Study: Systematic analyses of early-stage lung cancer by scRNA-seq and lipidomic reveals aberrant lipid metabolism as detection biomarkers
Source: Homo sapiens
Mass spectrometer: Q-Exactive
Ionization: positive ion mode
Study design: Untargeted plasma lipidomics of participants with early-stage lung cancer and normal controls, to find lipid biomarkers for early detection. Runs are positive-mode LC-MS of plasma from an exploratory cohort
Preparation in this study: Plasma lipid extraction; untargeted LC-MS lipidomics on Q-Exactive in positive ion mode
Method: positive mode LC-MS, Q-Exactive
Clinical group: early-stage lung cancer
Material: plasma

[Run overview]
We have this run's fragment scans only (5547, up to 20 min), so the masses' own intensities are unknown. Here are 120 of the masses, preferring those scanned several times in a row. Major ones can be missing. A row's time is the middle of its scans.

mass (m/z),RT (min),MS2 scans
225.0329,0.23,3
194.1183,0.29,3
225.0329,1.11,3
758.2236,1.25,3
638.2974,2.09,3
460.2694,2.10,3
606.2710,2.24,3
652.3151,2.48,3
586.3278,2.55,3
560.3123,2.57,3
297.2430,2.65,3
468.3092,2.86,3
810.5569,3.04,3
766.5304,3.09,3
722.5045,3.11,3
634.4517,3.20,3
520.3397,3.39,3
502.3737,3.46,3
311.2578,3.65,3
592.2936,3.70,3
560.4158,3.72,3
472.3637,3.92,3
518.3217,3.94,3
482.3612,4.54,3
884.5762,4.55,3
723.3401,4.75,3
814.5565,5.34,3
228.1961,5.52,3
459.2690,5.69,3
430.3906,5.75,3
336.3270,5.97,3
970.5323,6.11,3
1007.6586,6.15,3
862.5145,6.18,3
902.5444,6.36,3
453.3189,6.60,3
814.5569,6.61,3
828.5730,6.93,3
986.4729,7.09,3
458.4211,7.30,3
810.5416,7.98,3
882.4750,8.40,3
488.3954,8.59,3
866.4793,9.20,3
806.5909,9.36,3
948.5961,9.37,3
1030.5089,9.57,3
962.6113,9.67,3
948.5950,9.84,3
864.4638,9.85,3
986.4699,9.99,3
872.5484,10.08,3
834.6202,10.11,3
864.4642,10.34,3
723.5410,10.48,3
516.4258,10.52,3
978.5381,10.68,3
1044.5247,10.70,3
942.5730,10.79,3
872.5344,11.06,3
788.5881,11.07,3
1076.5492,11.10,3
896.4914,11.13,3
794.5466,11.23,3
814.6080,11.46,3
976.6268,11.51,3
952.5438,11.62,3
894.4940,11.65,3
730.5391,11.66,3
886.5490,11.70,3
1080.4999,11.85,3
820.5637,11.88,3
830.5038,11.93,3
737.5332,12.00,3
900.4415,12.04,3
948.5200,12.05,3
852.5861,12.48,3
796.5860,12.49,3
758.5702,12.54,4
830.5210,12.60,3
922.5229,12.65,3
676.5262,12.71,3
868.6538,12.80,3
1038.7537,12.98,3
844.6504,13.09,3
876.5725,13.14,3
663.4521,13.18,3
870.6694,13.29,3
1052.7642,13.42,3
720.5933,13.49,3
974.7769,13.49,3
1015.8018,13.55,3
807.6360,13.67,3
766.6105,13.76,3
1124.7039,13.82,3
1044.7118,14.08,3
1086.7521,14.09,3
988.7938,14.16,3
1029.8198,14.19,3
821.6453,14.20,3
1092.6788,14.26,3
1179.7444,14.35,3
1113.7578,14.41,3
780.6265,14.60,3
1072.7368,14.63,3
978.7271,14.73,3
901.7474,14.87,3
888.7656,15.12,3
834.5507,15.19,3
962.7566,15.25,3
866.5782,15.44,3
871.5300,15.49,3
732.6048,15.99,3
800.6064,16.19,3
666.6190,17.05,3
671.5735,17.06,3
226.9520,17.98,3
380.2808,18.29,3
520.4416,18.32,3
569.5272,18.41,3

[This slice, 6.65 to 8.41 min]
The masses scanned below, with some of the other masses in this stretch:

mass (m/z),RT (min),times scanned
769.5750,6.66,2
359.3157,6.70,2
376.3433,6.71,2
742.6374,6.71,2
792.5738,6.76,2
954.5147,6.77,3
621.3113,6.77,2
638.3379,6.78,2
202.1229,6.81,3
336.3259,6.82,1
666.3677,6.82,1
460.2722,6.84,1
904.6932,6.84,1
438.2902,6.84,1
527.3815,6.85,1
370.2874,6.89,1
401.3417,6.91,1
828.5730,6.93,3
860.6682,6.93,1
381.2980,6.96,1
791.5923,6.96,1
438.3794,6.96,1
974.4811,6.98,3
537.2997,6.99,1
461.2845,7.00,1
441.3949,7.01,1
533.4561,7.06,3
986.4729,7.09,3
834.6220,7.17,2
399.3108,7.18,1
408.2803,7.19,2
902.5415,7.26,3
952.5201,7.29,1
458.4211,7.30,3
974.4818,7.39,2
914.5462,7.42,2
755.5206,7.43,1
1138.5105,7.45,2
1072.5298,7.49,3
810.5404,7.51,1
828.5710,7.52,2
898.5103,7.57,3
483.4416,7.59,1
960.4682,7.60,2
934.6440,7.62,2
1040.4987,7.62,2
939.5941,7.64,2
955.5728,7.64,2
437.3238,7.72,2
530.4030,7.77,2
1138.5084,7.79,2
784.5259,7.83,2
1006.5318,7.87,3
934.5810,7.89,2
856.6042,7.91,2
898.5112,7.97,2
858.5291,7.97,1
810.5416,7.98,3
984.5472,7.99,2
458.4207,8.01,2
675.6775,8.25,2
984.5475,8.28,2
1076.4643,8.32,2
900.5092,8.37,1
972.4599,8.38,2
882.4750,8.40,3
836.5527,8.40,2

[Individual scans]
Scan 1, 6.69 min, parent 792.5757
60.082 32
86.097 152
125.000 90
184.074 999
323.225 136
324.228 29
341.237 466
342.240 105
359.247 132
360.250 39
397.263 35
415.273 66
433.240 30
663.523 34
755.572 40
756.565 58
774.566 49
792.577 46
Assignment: Ion C42H83NO10P+, likely [M+H]+ of C42H82NO10P; structure open. Confidence 0.74. Likely class: Glycerophospholipids.
Peak assignments: 86.097 = C5H12N+; 125.000 = C2H6O4P+; 323.225 = C19H31O4+; 774.566 = C42H81NO9P+ (H2O lost); 792.577 = precursor

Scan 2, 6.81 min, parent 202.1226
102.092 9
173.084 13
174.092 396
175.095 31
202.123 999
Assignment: [M+H]+ of C13H15NO; best candidate, uncertain: 6-ethoxy-2,4-dimethylquinoline, CCOc1ccc2nc(C)cc(C)c2c1. Confidence 0.67.
Structure candidates for C13H15NO [M+H]+, most likely first: 6-ethoxy-2,4-dimethylquinoline, CCOc1ccc2nc(C)cc(C)c2c1 (0.67); none of these (0.33)
Peak assignments: 174.092 = C11H12NO+ (C2H4 lost); 202.123 = precursor

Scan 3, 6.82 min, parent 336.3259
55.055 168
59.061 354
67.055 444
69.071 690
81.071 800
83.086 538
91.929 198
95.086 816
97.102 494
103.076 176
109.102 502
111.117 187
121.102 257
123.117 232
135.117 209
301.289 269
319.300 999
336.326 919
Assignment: A weak lead: FA 22:2 amide, C22H41NO, [M+H]+. Confidence 0.91.
Peak assignments: 55.055 = C4H7+; 67.055 = C5H7+; 69.071 = C5H9+; 81.071 = C6H9+; 83.086 = C6H11+; 95.086 = C7H11+; 97.102 = C7H13+; 109.102 = C8H13+; 111.117 = C8H15+; 121.102 = C9H13+; 123.117 = C9H15+; 135.117 = C10H15+; 301.289 = C22H37+ (H2O + NH3 lost); 319.300 = C22H39O+ (NH3 lost); 336.326 = precursor

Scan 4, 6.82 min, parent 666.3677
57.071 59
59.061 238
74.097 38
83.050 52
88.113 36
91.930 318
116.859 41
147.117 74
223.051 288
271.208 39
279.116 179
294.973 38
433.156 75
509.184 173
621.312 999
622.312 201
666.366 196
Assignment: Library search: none. No formula scored well. Neutral losses: C2H7N to 621.312. Fragments with one fitting formula: 59.061 C2H7N2+, 57.071 C4H9+.

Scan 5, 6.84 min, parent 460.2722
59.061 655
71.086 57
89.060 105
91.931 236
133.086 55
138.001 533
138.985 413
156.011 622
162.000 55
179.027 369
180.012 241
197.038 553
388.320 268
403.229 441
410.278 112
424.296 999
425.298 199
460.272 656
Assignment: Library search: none. No formula scored well. Neutral losses: HCl to 424.296. Fragments with one fitting formula: 89.060 C4H9O2+, 71.086 C5H11+, 59.061 C2H7N2+.

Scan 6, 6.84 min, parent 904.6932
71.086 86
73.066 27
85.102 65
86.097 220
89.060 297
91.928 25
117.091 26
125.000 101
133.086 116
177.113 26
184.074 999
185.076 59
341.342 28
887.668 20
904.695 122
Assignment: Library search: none. No formula scored well. Fragments with one fitting formula: 89.060 C4H9O2+, 86.097 C5H12N+, 85.102 C6H13+, 71.086 C5H11+.

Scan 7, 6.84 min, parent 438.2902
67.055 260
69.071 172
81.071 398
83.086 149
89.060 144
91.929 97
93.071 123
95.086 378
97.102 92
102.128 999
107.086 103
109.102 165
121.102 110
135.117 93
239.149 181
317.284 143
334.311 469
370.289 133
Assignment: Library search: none. No formula scored well. Fragments with one fitting formula: 121.102 C9H13+, 109.102 C8H13+, 107.086 C8H11+, 102.128 C6H16N+, 97.102 C7H13+, 95.086 C7H11+, 93.071 C7H9+, 89.060 C4H9O2+, 83.086 C6H11+, 81.071 C6H9+, 69.071 C5H9+, 67.055 C5H7+.

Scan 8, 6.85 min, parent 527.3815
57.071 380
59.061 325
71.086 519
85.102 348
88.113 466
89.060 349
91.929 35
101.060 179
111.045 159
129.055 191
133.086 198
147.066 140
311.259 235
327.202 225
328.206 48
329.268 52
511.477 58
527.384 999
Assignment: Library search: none. No formula scored well. Fragments with one fitting formula: 89.060 C4H9O2+, 88.113 C5H14N+, 85.102 C6H13+, 71.086 C5H11+, 59.061 C2H7N2+, 57.071 C4H9+.

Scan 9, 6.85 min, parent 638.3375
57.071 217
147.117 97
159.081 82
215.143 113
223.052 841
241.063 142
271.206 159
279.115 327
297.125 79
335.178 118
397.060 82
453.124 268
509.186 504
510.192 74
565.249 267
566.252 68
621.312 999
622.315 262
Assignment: [M+NH4]+ of C33H50O7P2; best candidate, uncertain: CC(C)(C)c1ccc(OP2OCC3(CO2)COP(=O)(Oc2ccc(C(C)(C)C)cc2C(C)(C)C)OC3)c(C(C)(C)C)c1. Confidence 0.55.
Structure candidates for C33H50O7P2 [M+NH4]+, most likely first: CC(C)(C)c1ccc(OP2OCC3(CO2)COP(=O)(Oc2ccc(C(C)(C)C)cc2C(C)(C)C)OC3)c(C(C)(C)C)c1 (0.55); none of these (0.45)
Peak assignments: 57.071 = C4H9+; 147.117 = C11H15+; 159.081 = C11H11O+; 215.143 = C15H19O+; 241.063 = C11H14O4P+; 271.206 = C19H27O+; 297.125 = C15H22O4P+; 397.060 = C17H19O7P2+; 453.124 = C21H27O7P2+; 509.186 = C25H35O7P2+; 565.249 = C29H43O7P2+ (C4H11N lost); 621.312 = C33H51O7P2+ (NH3 lost)

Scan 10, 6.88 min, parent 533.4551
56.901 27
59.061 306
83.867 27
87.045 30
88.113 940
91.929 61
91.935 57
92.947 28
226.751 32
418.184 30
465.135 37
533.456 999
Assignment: Composition C32H62NaO4+; not identified further. Another ion of the same compound would help confirm this. Much of the strong signal is not assigned to this ion.

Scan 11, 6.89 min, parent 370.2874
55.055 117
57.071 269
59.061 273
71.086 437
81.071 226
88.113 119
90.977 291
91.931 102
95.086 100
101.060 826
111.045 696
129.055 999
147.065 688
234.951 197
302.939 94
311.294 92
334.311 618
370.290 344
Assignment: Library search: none. No formula scored well. Neutral losses: HCl to 334.311. Fragments with one fitting formula: 95.086 C7H11+, 88.113 C5H14N+, 81.071 C6H9+, 71.086 C5H11+, 59.061 C2H7N2+, 57.071 C4H9+, 55.055 C4H7+.

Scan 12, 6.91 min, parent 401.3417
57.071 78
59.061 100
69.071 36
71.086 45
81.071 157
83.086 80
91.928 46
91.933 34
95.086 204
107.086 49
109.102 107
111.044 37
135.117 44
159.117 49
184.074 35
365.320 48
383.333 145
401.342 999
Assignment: Tentatively 7-Oxocholesterol, CC(C)CCCC(C)C1CCC2C3C(=O)C=C4CC(O)CCC4(C)C3CCC12C or a related isomer (C27H44O2, [M+H]+). Confidence 0.60. Likely class: Steroids and steroid derivatives.
Peak assignments: 57.071 = C4H9+; 69.071 = C5H9+; 71.086 = C5H11+; 81.071 = C6H9+; 83.086 = C6H11+; 95.086 = C7H11+; 107.086 = C8H11+; 109.102 = C8H13+; 111.044 = C6H7O2+; 135.117 = C10H15+; 159.117 = C12H15+; 365.320 = C27H41+ (2 H2O lost); 383.333 = C27H43O+ (H2O lost); 401.342 = precursor

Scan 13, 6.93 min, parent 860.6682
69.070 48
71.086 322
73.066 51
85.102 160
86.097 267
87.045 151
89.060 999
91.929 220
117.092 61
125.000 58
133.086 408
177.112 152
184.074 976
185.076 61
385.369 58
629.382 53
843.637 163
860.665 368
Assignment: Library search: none. No formula scored well. Fragments with one fitting formula: 89.060 C4H9O2+, 87.045 C4H7O2+, 86.097 C5H12N+, 85.102 C6H13+, 71.086 C5H11+.

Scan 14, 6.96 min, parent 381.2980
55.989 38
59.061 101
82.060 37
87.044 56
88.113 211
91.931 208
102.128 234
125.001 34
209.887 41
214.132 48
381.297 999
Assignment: Composition C21H42NaO4+; not identified further. Another ion of the same compound would help confirm this.

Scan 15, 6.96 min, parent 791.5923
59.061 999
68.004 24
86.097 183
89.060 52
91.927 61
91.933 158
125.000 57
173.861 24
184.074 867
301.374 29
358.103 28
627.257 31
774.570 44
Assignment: Best ion formula, uncertain: C42H84N2O9P+. Another ion of the same compound would help confirm this. Confidence 0.79.
Peak assignments: 59.061 = C2H7N2+; 86.097 = C5H12N+; 774.570 = C42H81NO9P+ (NH3 lost)

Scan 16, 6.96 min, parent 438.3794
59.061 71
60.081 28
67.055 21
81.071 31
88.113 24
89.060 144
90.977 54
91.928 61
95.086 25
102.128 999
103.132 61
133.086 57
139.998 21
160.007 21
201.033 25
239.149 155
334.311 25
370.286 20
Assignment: Best ion formula, uncertain: C23H52NO6+. Confidence 0.76.
Peak assignments: 239.149 = C10H23O6+

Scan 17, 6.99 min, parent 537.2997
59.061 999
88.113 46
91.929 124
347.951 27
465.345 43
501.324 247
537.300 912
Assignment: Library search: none. No formula scored well. Neutral losses: HCl to 501.324. Fragments with one fitting formula: 59.061 C2H7N2+.

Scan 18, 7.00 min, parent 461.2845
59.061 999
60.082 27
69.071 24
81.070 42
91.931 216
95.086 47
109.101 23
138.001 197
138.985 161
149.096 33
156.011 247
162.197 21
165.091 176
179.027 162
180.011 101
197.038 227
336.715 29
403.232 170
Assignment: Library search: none. Ranked ion formulas (unconfirmed): C26H41N2O3S+, score 0.09. Fragments with one fitting formula: 59.061 C2H7N2+.

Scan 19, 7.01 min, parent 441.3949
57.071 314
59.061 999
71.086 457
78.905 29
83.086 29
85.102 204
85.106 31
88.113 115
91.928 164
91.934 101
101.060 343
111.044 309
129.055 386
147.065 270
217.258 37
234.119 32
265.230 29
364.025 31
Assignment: Ion C27H53O4+, likely [M+H]+ of C27H52O4; structure open. Confidence 0.89. Likely class: Fatty Acyls.
Structure candidates for C27H52O4 [M+H]+, most likely first: CCCCCCCCCCCCCOC(=O)CCCCC(=O)OCCCCCCCC (in silico) (0.14); none of these (0.86)
Peak assignments: 57.071 = C4H9+; 71.086 = C5H11+; 85.102 = C6H13+; 101.060 = C5H9O2+; 111.044 = C6H7O2+; 129.055 = C6H9O3+; 147.065 = C6H11O4+

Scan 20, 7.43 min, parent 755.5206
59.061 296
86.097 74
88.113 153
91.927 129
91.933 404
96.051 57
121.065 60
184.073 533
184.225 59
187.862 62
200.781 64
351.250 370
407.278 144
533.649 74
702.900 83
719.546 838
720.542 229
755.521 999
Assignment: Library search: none. No formula scored well. Neutral losses: HCl to 719.546. Fragments with one fitting formula: 88.113 C5H14N+, 86.097 C5H12N+, 59.061 C2H7N2+.

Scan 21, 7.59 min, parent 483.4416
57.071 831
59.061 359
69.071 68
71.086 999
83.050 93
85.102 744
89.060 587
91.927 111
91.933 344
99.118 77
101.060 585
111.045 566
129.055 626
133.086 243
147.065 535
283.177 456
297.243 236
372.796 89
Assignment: Ion C30H59O4+, likely [M+H]+ of C30H58O4; structure open. Confidence 0.75.
Structure candidates for C30H58O4 [M+H]+, most likely first: bis(10-methylundecyl) hexanedioate, CC(C)CCCCCCCCCOC(=O)CCCCC(=O)OCCCCCCCCCC(C)C (0.07); didodecyl hexanedioate, CCCCCCCCCCCCOC(=O)CCCCC(=O)OCCCCCCCCCCCC (0.04); none of these (0.89)
Peak assignments: 57.071 = C4H9+; 69.071 = C5H9+; 71.086 = C5H11+; 83.050 = C5H7O+; 85.102 = C6H13+; 99.118 = C7H15+; 101.060 = C5H9O2+; 111.045 = C6H7O2+; 129.055 = C6H9O3+; 147.065 = C6H11O4+; 297.243 = C18H33O3+

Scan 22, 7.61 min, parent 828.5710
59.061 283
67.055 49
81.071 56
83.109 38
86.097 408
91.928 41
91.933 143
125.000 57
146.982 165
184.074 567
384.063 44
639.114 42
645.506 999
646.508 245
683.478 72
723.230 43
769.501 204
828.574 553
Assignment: A weak lead: PC 35:1;O2, C43H84NO10P, [M+Na]+. Confidence 0.57.
Peak assignments: 67.055 = C5H7+; 81.071 = C6H9+; 86.097 = C5H12N+; 146.982 = C2H5NaO4P+; 769.501 = C40H75NaO10P+ (C3H9N lost); 828.574 = precursor

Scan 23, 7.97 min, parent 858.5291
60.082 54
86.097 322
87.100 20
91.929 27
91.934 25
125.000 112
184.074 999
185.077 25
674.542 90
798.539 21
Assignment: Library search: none. No formula scored well. Fragments with one fitting formula: 86.097 C5H12N+, 60.082 C3H10N+.

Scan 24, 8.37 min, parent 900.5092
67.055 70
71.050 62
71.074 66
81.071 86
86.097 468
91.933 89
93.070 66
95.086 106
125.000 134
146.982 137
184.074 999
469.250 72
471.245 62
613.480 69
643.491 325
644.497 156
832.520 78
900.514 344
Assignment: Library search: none. No formula scored well. Fragments with one fitting formula: 95.086 C7H11+, 93.070 C7H9+, 86.097 C5H12N+, 81.071 C6H9+, 67.055 C5H7+.

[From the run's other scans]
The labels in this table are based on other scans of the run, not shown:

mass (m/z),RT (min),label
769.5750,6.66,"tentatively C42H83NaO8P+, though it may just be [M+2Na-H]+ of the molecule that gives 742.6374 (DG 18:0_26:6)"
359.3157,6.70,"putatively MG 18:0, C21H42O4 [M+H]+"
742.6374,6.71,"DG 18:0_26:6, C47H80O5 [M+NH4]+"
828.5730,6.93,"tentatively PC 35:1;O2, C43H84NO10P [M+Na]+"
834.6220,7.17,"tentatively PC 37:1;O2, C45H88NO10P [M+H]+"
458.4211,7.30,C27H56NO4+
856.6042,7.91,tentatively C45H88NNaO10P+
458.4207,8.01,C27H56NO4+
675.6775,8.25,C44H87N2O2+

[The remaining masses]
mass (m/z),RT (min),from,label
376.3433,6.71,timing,probably [M+NH4]+ of the molecule that gives 359.3157 (putatively MG 18:0)
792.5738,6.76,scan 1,probably C42H82NO10P [M+H]+
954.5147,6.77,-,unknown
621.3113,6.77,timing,"probably [M+H]+ of the molecule that gives 638.3379 (C33H50O7P2), usually a lab contaminant"
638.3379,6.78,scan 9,"tentatively CC(C)(C)c1ccc(OP2OCC3(CO2)COP(=O)(Oc2ccc(C(C)(C)C)cc2C(C)(C)C)OC3)c(C(C)(C)C)c1, C33H50O7P2 [M+NH4]+, usually a lab contaminant"
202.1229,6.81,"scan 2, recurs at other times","tentatively 6-ethoxy-2,4-dimethylquinoline, C13H15NO [M+H]+ (perhaps background, or a peak's tail)"
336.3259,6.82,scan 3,"tentatively FA 22:2 amide, C22H41NO [M+H]+, usually a lab contaminant"
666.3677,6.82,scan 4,unknown
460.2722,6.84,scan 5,unknown
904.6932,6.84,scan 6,unknown
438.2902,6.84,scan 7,unknown
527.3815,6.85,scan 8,unknown
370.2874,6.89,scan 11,unknown
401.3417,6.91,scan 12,"tentatively 7-Oxocholesterol or an isomer, C27H44O2 [M+H]+"
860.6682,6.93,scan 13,unknown
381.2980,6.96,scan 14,probably C21H42NaO4+
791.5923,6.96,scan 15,tentatively C42H84N2O9P+
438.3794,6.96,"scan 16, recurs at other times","tentatively C23H52NO6+ (perhaps background, or a peak's tail)"
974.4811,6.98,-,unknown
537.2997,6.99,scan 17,unknown
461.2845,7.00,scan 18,unknown
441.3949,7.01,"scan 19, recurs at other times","probably C27H52O4 [M+H]+ (perhaps background, or a peak's tail)"
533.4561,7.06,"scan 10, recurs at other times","probably C32H62NaO4+ (the spectrum may be mixed) (perhaps background, or a peak's tail)"
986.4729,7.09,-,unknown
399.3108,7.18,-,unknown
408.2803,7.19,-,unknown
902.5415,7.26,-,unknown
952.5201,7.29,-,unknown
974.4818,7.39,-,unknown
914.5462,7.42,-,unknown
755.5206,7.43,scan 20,unknown
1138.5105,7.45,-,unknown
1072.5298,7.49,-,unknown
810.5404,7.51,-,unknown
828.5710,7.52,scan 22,"tentatively PC 35:1;O2, C43H84NO10P [M+Na]+"
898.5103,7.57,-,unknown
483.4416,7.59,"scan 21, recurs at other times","probably C30H58O4 [M+H]+ (perhaps background, or a peak's tail)"
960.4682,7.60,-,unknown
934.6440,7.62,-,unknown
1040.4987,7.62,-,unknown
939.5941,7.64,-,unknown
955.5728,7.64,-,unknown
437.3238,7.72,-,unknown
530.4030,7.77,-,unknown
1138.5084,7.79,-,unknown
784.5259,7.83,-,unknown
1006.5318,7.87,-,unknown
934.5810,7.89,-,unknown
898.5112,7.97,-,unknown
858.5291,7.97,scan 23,unknown
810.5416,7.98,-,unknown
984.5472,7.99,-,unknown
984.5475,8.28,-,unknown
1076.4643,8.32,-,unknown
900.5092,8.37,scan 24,unknown
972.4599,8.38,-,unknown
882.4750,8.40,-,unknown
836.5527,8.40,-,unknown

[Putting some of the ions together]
- At 6.70 min, 2 masses probably come from one molecule, putatively MG 18:0 (C21H42O4): 359.3157 [M+H]+ and 376.3433 [M+NH4]+.
- At 6.78 min, 2 masses probably come from one molecule, tentatively CC(C)(C)c1ccc(OP2OCC3(CO2)COP(=O)(Oc2ccc(C(C)(C)C)cc2C(C)(C)C)OC3)c(C(C)(C)C)c1 (C33H50O7P2), usually a lab contaminant: 638.3379 [M+NH4]+ and 621.3113 [M+H]+.